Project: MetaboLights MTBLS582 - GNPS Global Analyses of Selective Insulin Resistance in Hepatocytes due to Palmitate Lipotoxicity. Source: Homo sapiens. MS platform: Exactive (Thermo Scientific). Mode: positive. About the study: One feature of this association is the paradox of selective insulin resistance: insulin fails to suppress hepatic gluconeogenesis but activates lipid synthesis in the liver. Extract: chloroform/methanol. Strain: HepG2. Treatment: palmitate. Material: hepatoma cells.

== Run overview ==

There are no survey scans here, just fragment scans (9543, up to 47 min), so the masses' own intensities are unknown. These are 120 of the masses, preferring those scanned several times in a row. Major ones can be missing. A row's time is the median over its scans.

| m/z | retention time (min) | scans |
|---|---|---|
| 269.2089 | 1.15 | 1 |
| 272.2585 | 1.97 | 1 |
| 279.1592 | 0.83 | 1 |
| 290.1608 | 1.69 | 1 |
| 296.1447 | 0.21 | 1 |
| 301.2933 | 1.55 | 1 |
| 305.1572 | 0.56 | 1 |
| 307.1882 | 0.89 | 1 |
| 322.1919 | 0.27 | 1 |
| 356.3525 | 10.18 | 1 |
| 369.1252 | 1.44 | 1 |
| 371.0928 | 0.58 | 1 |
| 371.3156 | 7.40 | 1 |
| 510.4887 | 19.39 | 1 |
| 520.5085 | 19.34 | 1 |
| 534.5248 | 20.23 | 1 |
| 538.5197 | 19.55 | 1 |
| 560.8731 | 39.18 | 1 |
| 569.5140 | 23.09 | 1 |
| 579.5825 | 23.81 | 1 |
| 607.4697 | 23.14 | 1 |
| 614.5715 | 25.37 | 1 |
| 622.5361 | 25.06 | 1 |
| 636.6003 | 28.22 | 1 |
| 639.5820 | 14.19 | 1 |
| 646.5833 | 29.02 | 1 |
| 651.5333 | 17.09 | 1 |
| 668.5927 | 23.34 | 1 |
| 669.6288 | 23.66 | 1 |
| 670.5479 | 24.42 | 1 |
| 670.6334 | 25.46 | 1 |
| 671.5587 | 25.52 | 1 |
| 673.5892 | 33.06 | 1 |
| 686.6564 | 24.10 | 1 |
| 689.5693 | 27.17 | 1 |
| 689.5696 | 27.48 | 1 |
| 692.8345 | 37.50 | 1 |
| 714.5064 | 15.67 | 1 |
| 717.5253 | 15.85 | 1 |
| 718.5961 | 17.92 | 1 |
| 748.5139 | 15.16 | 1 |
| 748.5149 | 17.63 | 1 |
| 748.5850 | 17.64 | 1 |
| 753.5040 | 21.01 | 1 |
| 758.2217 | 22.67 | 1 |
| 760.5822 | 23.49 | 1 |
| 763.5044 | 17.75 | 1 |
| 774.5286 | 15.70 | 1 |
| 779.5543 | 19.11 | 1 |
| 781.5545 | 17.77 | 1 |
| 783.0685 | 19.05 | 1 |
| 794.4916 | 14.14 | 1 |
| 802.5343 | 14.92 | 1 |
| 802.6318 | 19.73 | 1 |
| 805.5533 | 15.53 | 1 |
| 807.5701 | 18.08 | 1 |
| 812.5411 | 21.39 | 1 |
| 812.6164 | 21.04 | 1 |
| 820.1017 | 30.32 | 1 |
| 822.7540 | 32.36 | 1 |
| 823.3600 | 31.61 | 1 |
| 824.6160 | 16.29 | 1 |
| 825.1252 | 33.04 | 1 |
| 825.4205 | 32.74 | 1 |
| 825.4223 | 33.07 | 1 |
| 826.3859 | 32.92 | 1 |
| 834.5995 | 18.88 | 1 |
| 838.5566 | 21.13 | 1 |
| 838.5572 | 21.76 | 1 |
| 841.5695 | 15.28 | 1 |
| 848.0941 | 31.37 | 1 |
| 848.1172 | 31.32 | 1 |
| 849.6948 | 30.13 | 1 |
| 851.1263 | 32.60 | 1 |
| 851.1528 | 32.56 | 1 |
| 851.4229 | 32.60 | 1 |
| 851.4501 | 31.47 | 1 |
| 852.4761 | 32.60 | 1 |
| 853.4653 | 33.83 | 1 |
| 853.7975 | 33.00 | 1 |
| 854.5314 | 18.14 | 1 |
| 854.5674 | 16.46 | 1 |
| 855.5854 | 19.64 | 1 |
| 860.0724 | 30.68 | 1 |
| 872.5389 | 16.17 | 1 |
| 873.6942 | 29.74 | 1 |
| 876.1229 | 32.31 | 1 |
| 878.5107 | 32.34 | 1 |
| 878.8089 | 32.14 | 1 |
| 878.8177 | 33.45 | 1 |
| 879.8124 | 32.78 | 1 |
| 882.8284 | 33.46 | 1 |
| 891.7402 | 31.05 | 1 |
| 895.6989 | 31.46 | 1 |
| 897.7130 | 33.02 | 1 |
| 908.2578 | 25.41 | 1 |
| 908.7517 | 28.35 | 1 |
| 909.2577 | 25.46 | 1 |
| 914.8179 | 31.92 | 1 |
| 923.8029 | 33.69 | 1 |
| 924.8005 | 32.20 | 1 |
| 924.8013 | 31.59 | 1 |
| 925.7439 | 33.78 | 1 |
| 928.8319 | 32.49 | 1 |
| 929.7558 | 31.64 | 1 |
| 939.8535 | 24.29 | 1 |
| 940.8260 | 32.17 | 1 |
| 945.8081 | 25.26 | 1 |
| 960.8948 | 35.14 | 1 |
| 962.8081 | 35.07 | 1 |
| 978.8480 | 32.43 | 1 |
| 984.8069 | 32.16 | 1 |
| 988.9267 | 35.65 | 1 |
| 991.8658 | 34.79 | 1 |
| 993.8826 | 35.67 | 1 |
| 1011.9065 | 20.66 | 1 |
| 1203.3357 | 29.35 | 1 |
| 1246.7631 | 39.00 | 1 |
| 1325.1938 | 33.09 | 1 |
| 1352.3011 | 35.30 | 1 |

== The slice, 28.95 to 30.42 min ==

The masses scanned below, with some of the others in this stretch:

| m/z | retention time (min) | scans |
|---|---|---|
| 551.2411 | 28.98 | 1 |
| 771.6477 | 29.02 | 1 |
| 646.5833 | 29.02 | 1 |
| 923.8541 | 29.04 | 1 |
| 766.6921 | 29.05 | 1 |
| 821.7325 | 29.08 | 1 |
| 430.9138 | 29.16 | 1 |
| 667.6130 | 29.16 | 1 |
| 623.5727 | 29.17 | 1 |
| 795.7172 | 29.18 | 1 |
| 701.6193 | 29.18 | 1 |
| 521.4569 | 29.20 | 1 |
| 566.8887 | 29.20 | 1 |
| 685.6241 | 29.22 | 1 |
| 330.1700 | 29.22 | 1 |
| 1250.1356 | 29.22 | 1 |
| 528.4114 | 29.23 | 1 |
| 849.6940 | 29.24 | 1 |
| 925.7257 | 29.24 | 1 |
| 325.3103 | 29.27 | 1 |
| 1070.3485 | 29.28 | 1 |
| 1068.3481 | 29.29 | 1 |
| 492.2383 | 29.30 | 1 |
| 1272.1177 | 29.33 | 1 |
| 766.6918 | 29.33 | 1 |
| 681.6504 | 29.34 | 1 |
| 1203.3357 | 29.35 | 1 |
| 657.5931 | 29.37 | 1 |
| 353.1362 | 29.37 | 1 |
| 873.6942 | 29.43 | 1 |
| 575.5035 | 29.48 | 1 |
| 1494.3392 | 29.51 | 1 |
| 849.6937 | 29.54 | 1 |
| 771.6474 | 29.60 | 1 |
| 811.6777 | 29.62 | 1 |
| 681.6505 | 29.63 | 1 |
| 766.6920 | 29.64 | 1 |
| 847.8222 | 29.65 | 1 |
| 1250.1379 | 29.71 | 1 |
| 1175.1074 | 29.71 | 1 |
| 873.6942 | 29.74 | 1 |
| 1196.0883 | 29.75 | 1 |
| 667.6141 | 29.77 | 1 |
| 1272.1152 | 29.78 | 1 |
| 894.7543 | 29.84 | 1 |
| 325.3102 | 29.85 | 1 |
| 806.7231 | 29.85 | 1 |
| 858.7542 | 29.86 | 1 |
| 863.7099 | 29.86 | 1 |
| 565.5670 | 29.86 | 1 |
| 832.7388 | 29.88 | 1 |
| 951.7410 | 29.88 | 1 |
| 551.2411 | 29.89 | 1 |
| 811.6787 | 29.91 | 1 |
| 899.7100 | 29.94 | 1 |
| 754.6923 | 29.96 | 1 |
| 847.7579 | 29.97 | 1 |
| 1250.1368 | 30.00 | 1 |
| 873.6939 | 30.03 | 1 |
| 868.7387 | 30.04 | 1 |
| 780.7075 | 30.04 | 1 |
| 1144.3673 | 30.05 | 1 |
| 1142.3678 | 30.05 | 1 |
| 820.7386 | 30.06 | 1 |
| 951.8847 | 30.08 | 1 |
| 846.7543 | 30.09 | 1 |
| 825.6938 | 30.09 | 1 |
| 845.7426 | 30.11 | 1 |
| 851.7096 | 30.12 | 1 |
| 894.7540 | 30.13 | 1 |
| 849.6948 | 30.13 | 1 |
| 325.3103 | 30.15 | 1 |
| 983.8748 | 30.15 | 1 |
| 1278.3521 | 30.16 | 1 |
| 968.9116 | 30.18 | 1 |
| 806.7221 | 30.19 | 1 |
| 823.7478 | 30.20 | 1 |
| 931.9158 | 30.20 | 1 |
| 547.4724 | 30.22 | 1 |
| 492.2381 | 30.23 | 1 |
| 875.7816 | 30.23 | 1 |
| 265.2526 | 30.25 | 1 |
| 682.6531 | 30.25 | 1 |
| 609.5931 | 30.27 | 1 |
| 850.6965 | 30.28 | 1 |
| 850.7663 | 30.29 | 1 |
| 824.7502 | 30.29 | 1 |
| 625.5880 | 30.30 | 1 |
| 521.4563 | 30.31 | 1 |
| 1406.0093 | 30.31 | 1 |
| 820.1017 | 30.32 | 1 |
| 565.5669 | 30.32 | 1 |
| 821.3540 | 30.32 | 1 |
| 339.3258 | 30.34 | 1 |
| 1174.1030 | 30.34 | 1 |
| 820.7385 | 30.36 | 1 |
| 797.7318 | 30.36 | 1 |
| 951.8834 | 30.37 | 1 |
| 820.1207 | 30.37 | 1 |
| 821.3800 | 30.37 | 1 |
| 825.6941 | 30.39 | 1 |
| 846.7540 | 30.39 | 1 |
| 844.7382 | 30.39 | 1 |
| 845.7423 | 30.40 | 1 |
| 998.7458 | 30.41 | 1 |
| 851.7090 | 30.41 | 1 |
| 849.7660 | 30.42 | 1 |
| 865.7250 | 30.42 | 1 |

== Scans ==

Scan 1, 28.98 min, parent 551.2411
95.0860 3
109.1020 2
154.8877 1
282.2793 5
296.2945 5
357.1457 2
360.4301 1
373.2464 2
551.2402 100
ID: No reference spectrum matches. No confident formula. Fragments with one fitting formula: 109.1020 C8H13+, 95.0860 C7H11+.

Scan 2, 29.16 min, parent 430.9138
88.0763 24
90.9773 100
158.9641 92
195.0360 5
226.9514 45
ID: Likely salt cluster ion.

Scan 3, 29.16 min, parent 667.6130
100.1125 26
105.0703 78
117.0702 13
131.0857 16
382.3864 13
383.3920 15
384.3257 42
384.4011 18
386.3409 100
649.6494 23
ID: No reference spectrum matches. No confident formula. Fragments with one fitting formula: 131.0857 C10H11+, 117.0702 C9H9+, 105.0703 C8H9+, 100.1125 C6H14N+.

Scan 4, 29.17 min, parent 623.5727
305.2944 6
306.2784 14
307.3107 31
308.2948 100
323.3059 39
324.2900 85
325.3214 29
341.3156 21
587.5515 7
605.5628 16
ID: Ion C38H75N2O4+, likely [M+H]+ of C38H74N2O4; structure open.

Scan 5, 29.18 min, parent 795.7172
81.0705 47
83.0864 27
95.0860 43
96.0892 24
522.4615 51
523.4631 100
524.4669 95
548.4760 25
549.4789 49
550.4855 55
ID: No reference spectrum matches. No confident formula. Fragments with one fitting formula: 95.0860 C7H11+, 83.0864 C6H11+, 81.0705 C6H9+.

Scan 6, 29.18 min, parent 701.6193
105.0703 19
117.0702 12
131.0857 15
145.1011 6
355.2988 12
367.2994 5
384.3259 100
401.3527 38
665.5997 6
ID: Ion formula probably C44H81N2O4+.
Peak formulas, by exact mass:
- m/z 105.0703 C8H9+
- m/z 117.0702 C9H9+
- m/z 131.0857 C10H11+
- m/z 145.1011 C11H13+
- m/z 665.5997 C44H77N2O2+ (loss of 2 H2O)
Possible structures for C44H80N2O4 [M+H]+ (probability):
- CCCCCCC(O)CCCCCCCCCCC(=O)NCc1cccc(CNC(=O)CCCCCCCCCCC(O)CCCCCC)c1 0.42
- something else 0.58

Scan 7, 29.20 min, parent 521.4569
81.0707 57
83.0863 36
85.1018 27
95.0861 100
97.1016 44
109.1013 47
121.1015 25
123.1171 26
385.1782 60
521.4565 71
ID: Ion C33H61O4+, likely [M+H-H2O]+ of C33H62O5; structure open.
Peak formulas, by exact mass:
- m/z 81.0707 C6H9+
- m/z 83.0863 C6H11+
- m/z 85.1018 C6H13+
- m/z 95.0861 C7H11+
- m/z 97.1016 C7H13+
- m/z 109.1013 C8H13+
- m/z 121.1015 C9H13+
- m/z 123.1171 C9H15+
- m/z 521.4565 precursor

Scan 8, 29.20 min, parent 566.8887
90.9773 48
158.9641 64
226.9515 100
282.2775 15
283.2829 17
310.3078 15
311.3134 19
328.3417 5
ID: Likely salt cluster ion.

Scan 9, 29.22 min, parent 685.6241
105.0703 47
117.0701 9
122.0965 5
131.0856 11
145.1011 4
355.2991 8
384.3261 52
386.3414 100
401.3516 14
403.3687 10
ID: Ion formula probably C44H81N2O3+.

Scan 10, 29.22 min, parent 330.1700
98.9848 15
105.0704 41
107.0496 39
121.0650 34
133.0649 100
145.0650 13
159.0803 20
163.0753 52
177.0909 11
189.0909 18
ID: Tentatively c1cc(OCC2CO2)ccc1Cc1ccc(OCC2CO2)cc1 or a related isomer (C19H20O4, [M+NH4]+).
Peak formulas, by exact mass:
- m/z 105.0704 C8H9+
- m/z 107.0496 C7H7O+
- m/z 121.0650 C8H9O+
- m/z 133.0649 C9H9O+
- m/z 145.0650 C10H9O+
- m/z 159.0803 C11H11O+
- m/z 163.0753 C10H11O2+
- m/z 177.0909 C11H13O2+
- m/z 189.0909 C12H13O2+
Possible structures for C19H20O4 [M+NH4]+ (probability):
- c1cc(OCC2CO2)ccc1Cc1ccc(OCC2CO2)cc1 0.18
- c1ccc(OCC2CO2)c(Cc2ccccc2OCC2CO2)c1 0.12
- c1ccc(OCC2CO2)c(Cc2ccc(OCC3CO3)cc2)c1 0.07
- something else 0.63

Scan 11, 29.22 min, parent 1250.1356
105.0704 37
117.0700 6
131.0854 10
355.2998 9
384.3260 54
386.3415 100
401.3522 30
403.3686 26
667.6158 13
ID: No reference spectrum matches. No confident formula. Fragments with one fitting formula: 117.0700 C9H9+, 105.0704 C8H9+.

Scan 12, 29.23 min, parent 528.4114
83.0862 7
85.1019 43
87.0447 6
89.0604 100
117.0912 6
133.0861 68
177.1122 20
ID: Tentatively CCCCCCCCCCOCCOCCOCCOCCOCCOCCOCCOCCO or a related isomer (C26H54O9, [M+NH4]+).
Peak formulas, by exact mass:
- m/z 83.0862 C6H11+
- m/z 85.1019 C6H13+
- m/z 87.0447 C4H7O2+
- m/z 89.0604 C4H9O2+
- m/z 117.0912 C6H13O2+
- m/z 133.0861 C6H13O3+
- m/z 177.1122 C8H17O4+
Possible structures for C26H54O9 [M+NH4]+ (probability):
- CCCCCCCCCCOCCOCCOCCOCCOCCOCCOCCOCCO 0.47
- CC(C)CCCCCCCOCCOCCOCCOCCOCCOCCOCCOCCO 0.08
- CCCCCC(CCC)COCCOCCOCCOCCOCCOCCOCCOCCO 0.04
- something else 0.41

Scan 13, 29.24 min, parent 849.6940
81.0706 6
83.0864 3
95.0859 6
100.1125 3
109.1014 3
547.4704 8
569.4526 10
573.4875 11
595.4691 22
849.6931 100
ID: Ion formula C53H94NaO6+; adduct and structure open.
Peak formulas, by exact mass:
- m/z 81.0706 C6H9+
- m/z 83.0864 C6H11+
- m/z 95.0859 C7H11+
- m/z 109.1014 C8H13+
- m/z 547.4704 C33H64NaO4+
- m/z 573.4875 C35H66NaO4+
- m/z 849.6931 precursor

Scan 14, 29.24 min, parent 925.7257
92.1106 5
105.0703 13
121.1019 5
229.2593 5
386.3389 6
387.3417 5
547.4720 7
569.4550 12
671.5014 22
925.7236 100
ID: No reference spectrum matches. No confident formula. Fragments with one fitting formula: 121.1019 C9H13+, 105.0703 C8H9+.

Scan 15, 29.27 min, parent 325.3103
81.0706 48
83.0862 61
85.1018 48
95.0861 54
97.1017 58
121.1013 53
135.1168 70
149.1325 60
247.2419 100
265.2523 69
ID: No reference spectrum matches. No confident formula. Fragments with one fitting formula: 121.1013 C9H13+, 97.1017 C7H13+, 95.0861 C7H11+, 85.1018 C6H13+, 83.0862 C6H11+, 81.0706 C6H9+.

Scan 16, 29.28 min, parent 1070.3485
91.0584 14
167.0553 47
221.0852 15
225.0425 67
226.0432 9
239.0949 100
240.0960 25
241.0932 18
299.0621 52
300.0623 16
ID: Likely siloxane background ion.

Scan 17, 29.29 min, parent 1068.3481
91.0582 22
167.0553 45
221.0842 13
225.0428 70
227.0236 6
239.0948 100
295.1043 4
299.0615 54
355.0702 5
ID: Likely siloxane background ion.

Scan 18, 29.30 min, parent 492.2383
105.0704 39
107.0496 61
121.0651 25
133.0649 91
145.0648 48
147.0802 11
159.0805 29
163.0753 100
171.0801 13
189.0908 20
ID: Ion C29H34NO6+, likely [M+NH4]+ of C29H30O6; structure open. Class: Benzene and substituted derivatives.
Peak formulas, by exact mass:
- m/z 105.0704 C8H9+
- m/z 107.0496 C7H7O+
- m/z 121.0651 C8H9O+
- m/z 133.0649 C9H9O+
- m/z 145.0648 C10H9O+
- m/z 147.0802 C10H11O+
- m/z 159.0805 C11H11O+
- m/z 163.0753 C10H11O2+
Possible structures for C29H30O6 [M+NH4]+ (probability):
- c1ccc(OCC2CO2)c(Cc2cccc(Cc3ccccc3OCC3CO3)c2OCC2CO2)c1 0.09
- CC(c1ccc(OCC2CO2)cc1)(c1ccc(OCC2CO2)cc1)c1ccc(OCC2CO2)cc1 0.06
- c1cc(OCC2CO2)ccc1Cc1ccc(Cc2ccc(OCC3CO3)cc2)c(OCC2CO2)c1 0.04
- something else 0.81

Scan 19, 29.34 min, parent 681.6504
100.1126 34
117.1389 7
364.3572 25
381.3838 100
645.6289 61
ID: Ion formula C42H85N2O4+; adduct and structure open.

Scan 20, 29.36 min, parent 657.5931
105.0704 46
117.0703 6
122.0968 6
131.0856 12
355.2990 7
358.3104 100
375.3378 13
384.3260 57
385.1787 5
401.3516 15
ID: Ion formula probably C42H77N2O3+.

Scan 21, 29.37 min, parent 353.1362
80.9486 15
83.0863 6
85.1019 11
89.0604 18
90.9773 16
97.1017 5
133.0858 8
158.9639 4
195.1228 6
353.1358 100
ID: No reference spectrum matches. No confident formula. Fragments with one fitting formula: 97.1017 C7H13+, 89.0604 C4H9O2+, 85.1019 C6H13+, 83.0863 C6H11+. Possible markers: 89.0604 (polyethylene glycol unit).

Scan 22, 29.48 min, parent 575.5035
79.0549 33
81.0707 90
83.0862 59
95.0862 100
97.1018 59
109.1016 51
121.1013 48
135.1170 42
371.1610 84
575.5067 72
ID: Ion C37H67O4+, likely [M+H-H2O]+ of C37H68O5; structure open.
Peak formulas, by exact mass:
- m/z 79.0549 C6H7+
- m/z 81.0707 C6H9+
- m/z 83.0862 C6H11+
- m/z 95.0862 C7H11+
- m/z 97.1018 C7H13+
- m/z 109.1016 C8H13+
- m/z 121.1013 C9H13+
- m/z 135.1170 C10H15+
- m/z 575.5067 precursor

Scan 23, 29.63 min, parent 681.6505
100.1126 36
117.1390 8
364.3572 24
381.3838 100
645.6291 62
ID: Ion formula C42H85N2O4+; adduct and structure open.

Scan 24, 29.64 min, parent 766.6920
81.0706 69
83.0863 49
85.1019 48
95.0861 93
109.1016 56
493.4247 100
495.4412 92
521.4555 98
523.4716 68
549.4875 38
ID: [M+NH4]+ of TG 44:1, C47H88O6 (rule-based lipid annotation).
Peak formulas, by exact mass:
- m/z 81.0706 C6H9+
- m/z 83.0863 C6H11+
- m/z 85.1019 C6H13+
- m/z 95.0861 C7H11+
- m/z 109.1016 C8H13+

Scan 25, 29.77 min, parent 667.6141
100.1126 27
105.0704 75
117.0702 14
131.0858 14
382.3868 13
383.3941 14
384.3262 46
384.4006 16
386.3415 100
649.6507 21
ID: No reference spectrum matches. No confident formula. Fragments with one fitting formula: 131.0858 C10H11+, 117.0702 C9H9+, 105.0704 C8H9+, 100.1126 C6H14N+.

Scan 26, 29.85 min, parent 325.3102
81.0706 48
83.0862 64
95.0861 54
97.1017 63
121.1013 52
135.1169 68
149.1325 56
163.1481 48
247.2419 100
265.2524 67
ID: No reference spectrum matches. No confident formula. Fragments with one fitting formula: 121.1013 C9H13+, 97.1017 C7H13+, 95.0861 C7H11+, 83.0862 C6H11+, 81.0706 C6H9+.

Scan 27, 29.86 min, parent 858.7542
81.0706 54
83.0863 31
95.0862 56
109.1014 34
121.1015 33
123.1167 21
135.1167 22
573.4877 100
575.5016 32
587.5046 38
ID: Ion formula C54H100NO6+; adduct and structure open.
Peak formulas, by exact mass:
- m/z 81.0706 C6H9+
- m/z 83.0863 C6H11+
- m/z 95.0862 C7H11+
- m/z 109.1014 C8H13+
- m/z 121.1015 C9H13+
- m/z 123.1167 C9H15+
- m/z 135.1167 C10H15+
- m/z 587.5046 C38H67O4+

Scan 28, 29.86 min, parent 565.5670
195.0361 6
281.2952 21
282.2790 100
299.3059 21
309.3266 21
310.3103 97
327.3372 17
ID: Ion formula C36H73N2O2+; adduct and structure open.

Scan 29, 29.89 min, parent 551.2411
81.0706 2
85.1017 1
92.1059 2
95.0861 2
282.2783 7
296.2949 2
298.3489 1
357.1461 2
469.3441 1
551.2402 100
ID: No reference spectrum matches. No confident formula. Fragments with one fitting formula: 95.0861 C7H11+, 85.1017 C6H13+, 81.0706 C6H9+.

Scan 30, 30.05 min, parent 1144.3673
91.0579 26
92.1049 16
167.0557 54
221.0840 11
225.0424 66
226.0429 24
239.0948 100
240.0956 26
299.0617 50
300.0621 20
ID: Likely siloxane background ion.

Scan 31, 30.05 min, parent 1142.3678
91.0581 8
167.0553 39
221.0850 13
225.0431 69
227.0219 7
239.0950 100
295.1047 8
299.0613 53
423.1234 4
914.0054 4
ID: Likely siloxane background ion.

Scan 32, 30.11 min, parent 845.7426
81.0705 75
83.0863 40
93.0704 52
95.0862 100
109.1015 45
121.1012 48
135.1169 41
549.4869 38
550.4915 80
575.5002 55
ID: Ion formula probably C53H98NO6+.

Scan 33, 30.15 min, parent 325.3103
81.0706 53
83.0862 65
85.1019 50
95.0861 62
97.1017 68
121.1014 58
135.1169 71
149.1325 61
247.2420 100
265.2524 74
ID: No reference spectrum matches. No confident formula. Fragments with one fitting formula: 121.1014 C9H13+, 97.1017 C7H13+, 95.0861 C7H11+, 85.1019 C6H13+, 83.0862 C6H11+, 81.0706 C6H9+.

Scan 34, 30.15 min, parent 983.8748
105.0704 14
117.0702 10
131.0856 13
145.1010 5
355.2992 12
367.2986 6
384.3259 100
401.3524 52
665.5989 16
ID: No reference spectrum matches. No confident formula. Fragments with one fitting formula: 131.0856 C10H11+, 117.0702 C9H9+, 105.0704 C8H9+.

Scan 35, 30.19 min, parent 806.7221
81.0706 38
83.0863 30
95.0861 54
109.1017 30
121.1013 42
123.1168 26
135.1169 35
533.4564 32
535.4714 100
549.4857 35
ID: Ion formula C50H96NO6+; adduct and structure open.
Peak formulas, by exact mass:
- m/z 81.0706 C6H9+
- m/z 83.0863 C6H11+
- m/z 95.0861 C7H11+
- m/z 109.1017 C8H13+
- m/z 121.1013 C9H13+
- m/z 123.1168 C9H15+
- m/z 135.1169 C10H15+

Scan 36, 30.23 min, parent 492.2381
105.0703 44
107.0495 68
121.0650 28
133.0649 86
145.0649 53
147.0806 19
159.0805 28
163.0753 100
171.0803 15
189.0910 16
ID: Ion C29H34NO6+, likely [M+NH4]+ of C29H30O6; structure open.
Peak formulas, by exact mass:
- m/z 105.0703 C8H9+
- m/z 107.0495 C7H7O+
- m/z 121.0650 C8H9O+
- m/z 133.0649 C9H9O+
- m/z 145.0649 C10H9O+
- m/z 147.0806 C10H11O+
- m/z 159.0805 C11H11O+
- m/z 163.0753 C10H11O2+
- m/z 171.0803 C12H11O+
- m/z 189.0910 C12H13O2+
Possible structures for C29H30O6 [M+NH4]+ (probability):
- c1ccc(OCC2CO2)c(Cc2cccc(Cc3ccccc3OCC3CO3)c2OCC2CO2)c1 0.09
- CC(c1ccc(OCC2CO2)cc1)(c1ccc(OCC2CO2)cc1)c1ccc(OCC2CO2)cc1 0.06
- c1cc(OCC2CO2)ccc1Cc1ccc(Cc2ccc(OCC3CO3)cc2)c(OCC2CO2)c1 0.04
- something else 0.81

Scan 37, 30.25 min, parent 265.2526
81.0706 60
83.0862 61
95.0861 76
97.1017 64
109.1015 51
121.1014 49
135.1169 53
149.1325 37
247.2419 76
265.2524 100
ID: Ion formula C18H33O+; adduct and structure open.
Peak formulas, by exact mass:
- m/z 81.0706 C6H9+
- m/z 83.0862 C6H11+
- m/z 95.0861 C7H11+
- m/z 97.1017 C7H13+
- m/z 109.1015 C8H13+
- m/z 121.1014 C9H13+
- m/z 135.1169 C10H15+
- m/z 149.1325 C11H17+
- m/z 265.2524 precursor

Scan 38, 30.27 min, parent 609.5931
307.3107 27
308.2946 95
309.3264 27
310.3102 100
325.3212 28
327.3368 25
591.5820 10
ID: Ion formula C38H77N2O3+; adduct and structure open.

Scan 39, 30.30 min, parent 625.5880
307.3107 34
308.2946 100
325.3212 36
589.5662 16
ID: Ion formula C38H77N2O4+; adduct and structure open.

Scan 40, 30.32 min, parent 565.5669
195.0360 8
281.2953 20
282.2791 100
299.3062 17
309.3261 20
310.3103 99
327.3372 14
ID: Ion formula C36H73N2O2+; adduct and structure open.

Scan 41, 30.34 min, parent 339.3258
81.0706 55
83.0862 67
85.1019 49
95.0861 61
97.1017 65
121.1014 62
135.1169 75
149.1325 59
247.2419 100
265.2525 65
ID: Ion formula C22H43O2+; adduct and structure open.
Peak formulas, by exact mass:
- m/z 81.0706 C6H9+
- m/z 83.0862 C6H11+
- m/z 85.1019 C6H13+
- m/z 95.0861 C7H11+
- m/z 97.1017 C7H13+
- m/z 121.1014 C9H13+
- m/z 135.1169 C10H15+
- m/z 149.1325 C11H17+

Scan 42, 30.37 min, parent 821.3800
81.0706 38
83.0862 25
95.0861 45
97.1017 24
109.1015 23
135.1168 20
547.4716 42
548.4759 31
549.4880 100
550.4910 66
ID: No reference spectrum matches. No confident formula. Fragments with one fitting formula: 109.1015 C8H13+, 97.1017 C7H13+, 95.0861 C7H11+, 83.0862 C6H11+, 81.0706 C6H9+.

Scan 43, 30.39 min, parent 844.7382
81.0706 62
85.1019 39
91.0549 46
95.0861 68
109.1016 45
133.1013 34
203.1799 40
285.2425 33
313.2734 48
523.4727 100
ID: Level 3: TG 50:4 | C53H94O6 | [M+NH4]+. Sum composition; the individual chains are not resolved.
Peak formulas, by exact mass:
- m/z 81.0706 C6H9+
- m/z 85.1019 C6H13+
- m/z 91.0549 C7H7+
- m/z 95.0861 C7H11+
- m/z 109.1016 C8H13+
- m/z 133.1013 C10H13+
- m/z 203.1799 C15H23+
- m/z 523.4727 C33H63O4+

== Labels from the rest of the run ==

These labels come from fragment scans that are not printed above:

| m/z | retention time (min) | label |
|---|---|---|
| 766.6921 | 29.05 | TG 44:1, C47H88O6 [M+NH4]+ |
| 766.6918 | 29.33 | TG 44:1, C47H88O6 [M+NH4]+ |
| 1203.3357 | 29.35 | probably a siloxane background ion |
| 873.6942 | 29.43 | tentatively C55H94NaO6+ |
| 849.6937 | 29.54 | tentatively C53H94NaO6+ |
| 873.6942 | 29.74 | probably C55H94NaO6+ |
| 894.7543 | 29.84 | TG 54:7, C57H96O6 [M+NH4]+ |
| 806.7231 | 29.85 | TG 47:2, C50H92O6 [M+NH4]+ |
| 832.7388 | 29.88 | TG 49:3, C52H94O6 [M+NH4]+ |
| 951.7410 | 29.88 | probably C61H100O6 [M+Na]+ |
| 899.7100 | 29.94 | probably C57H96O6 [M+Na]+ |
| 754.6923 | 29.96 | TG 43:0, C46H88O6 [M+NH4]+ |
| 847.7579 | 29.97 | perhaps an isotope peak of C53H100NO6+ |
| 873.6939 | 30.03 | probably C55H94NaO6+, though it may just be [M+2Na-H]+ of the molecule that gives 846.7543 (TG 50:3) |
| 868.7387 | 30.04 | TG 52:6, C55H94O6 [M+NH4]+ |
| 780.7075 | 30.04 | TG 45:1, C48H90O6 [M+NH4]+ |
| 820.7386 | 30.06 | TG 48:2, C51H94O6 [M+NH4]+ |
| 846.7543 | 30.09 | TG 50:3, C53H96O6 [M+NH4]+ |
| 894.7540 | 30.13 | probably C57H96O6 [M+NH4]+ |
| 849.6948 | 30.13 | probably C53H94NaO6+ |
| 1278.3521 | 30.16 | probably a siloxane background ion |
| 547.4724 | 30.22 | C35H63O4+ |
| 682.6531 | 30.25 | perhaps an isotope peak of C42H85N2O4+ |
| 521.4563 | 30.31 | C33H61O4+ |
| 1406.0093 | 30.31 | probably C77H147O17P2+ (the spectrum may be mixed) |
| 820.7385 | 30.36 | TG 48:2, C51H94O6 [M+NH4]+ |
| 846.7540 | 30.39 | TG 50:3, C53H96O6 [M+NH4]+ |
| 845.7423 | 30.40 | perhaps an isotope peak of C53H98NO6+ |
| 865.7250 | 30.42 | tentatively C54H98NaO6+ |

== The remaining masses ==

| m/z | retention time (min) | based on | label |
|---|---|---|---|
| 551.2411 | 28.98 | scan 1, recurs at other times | no label (perhaps background, or a peak's tail) |
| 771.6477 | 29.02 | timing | probably [M+Na]+ of the molecule that gives 766.6921 (TG 44:1) |
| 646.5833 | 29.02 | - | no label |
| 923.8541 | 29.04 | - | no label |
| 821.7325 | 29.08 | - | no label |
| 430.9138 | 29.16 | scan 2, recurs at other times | probably a salt cluster ion (perhaps background, or a peak's tail) |
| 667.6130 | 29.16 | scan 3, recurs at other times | no label (perhaps background, or a peak's tail) |
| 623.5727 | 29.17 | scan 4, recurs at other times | probably C38H74N2O4 [M+H]+ (perhaps background, or a peak's tail) |
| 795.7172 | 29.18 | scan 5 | no label |
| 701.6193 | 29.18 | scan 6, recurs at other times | tentatively C44H81N2O4+ (perhaps background, or a peak's tail) |
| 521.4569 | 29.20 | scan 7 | probably C33H62O5 [M+H-H2O]+ |
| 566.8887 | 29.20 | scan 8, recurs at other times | probably a salt cluster ion (perhaps background, or a peak's tail) |
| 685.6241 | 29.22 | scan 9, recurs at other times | tentatively C44H81N2O3+ (perhaps background, or a peak's tail) |
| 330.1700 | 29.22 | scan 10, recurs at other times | tentatively c1cc(OCC2CO2)ccc1Cc1ccc(OCC2CO2)cc1 or an isomer, C19H20O4 [M+NH4]+, usually a lab contaminant (perhaps background, or a peak's tail) |
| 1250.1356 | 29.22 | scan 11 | no label |
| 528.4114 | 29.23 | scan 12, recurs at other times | tentatively CCCCCCCCCCOCCOCCOCCOCCOCCOCCOCCOCCO or an isomer, C26H54O9 [M+NH4]+, usually a lab contaminant (perhaps background, or a peak's tail) |
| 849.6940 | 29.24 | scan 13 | C53H94NaO6+ |
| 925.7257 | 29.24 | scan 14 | no label |
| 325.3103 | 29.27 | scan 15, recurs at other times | no label (perhaps background, or a peak's tail) |
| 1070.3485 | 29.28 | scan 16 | probably a siloxane background ion |
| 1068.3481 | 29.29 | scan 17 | probably a siloxane background ion |
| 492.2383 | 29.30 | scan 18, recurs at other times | probably C29H30O6 [M+NH4]+ (perhaps background, or a peak's tail) |
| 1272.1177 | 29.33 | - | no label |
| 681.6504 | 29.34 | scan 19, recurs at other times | probably C42H85N2O4+ (perhaps background, or a peak's tail) |
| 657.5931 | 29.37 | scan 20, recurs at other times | tentatively C42H77N2O3+ (perhaps background, or a peak's tail) |
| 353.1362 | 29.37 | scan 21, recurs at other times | no label (perhaps background, or a peak's tail) |
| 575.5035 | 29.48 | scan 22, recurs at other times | probably C37H68O5 [M+H-H2O]+ (perhaps background, or a peak's tail) |
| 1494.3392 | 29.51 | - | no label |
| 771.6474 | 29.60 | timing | probably [M+Na]+ of the molecule that gives 766.6920 (TG 44:1) |
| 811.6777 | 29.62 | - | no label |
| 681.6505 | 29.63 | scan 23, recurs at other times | probably C42H85N2O4+ (perhaps background, or a peak's tail) |
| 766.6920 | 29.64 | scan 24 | TG 44:1, C47H88O6 [M+NH4]+ |
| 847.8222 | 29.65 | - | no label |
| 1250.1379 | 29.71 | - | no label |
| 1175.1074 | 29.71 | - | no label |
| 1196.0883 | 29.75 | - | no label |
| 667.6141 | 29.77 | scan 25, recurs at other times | no label (perhaps background, or a peak's tail) |
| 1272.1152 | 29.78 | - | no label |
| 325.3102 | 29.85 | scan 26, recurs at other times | no label (perhaps background, or a peak's tail) |
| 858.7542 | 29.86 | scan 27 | C54H100NO6+ |
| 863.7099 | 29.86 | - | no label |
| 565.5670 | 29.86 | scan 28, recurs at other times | probably C36H73N2O2+ (perhaps background, or a peak's tail) |
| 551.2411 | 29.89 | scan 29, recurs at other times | no label (perhaps background, or a peak's tail) |
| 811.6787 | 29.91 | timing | probably [M+Na]+ of the molecule that gives 806.7231 (TG 47:2) |
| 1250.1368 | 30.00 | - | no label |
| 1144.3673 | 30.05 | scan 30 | probably a siloxane background ion |
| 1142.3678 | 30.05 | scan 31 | probably a siloxane background ion |
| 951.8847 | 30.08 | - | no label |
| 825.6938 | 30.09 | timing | probably [M+Na]+ of the molecule that gives 820.7386 (TG 48:2) |
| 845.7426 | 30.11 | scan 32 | perhaps an isotope peak of C53H98NO6+ |
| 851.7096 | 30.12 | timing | probably [M+Na]+ of the molecule that gives 846.7543 (TG 50:3) |
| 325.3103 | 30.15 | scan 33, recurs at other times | no label (perhaps background, or a peak's tail) |
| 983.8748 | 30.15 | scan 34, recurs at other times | no label (perhaps background, or a peak's tail) |
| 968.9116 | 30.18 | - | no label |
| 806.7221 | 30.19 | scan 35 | C50H96NO6+ |
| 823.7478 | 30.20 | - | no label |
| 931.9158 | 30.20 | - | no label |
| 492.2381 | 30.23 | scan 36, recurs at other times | probably C29H30O6 [M+NH4]+ (perhaps background, or a peak's tail) |
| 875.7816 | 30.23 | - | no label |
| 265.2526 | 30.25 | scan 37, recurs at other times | C18H33O+ (perhaps background, or a peak's tail) |
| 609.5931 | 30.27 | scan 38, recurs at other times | probably C38H77N2O3+ (perhaps background, or a peak's tail) |
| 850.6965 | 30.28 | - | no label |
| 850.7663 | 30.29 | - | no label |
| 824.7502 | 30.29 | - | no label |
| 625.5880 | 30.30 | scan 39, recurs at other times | probably C38H77N2O4+ (perhaps background, or a peak's tail) |
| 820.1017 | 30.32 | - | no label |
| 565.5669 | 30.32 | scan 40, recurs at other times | probably C36H73N2O2+ (perhaps background, or a peak's tail) |
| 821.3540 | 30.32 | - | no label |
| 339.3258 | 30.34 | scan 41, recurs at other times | C22H43O2+ (perhaps background, or a peak's tail) |
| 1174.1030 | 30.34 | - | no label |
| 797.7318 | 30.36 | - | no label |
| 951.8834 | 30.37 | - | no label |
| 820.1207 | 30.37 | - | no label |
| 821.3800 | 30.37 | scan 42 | no label |
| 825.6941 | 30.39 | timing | probably [M+Na]+ of the molecule that gives 820.7385 (TG 48:2) |
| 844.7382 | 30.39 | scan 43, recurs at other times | TG 50:4, C53H94O6 [M+NH4]+ (perhaps background, or a peak's tail) |
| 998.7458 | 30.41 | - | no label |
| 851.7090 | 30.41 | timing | probably [M+Na]+ of the molecule that gives 846.7540 (TG 50:3) |
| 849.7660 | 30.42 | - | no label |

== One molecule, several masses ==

- At 29.05 min, 2 masses probably come from one molecule, TG 44:1 (C47H88O6): 766.6921 [M+NH4]+ and 771.6477 [M+Na]+.
- At 29.64 min, 2 masses probably come from one molecule, TG 44:1 (C47H88O6): 766.6920 [M+NH4]+ and 771.6474 [M+Na]+.
- At 29.85 min, 2 masses probably come from one molecule, TG 47:2 (C50H92O6): 806.7231 [M+NH4]+ and 811.6787 [M+Na]+.
- At 30.06 min, 2 masses probably come from one molecule, TG 48:2 (C51H94O6): 820.7386 [M+NH4]+ and 825.6938 [M+Na]+.
- At 30.09 min, 2 masses probably come from one molecule, TG 50:3 (C53H96O6): 846.7543 [M+NH4]+ and 851.7096 [M+Na]+.
- At 30.36 min, 2 masses probably come from one molecule, TG 48:2 (C51H94O6): 820.7385 [M+NH4]+ and 825.6941 [M+Na]+.
- At 30.39 min, 2 masses probably come from one molecule, TG 50:3 (C53H96O6): 846.7540 [M+NH4]+ and 851.7090 [M+Na]+.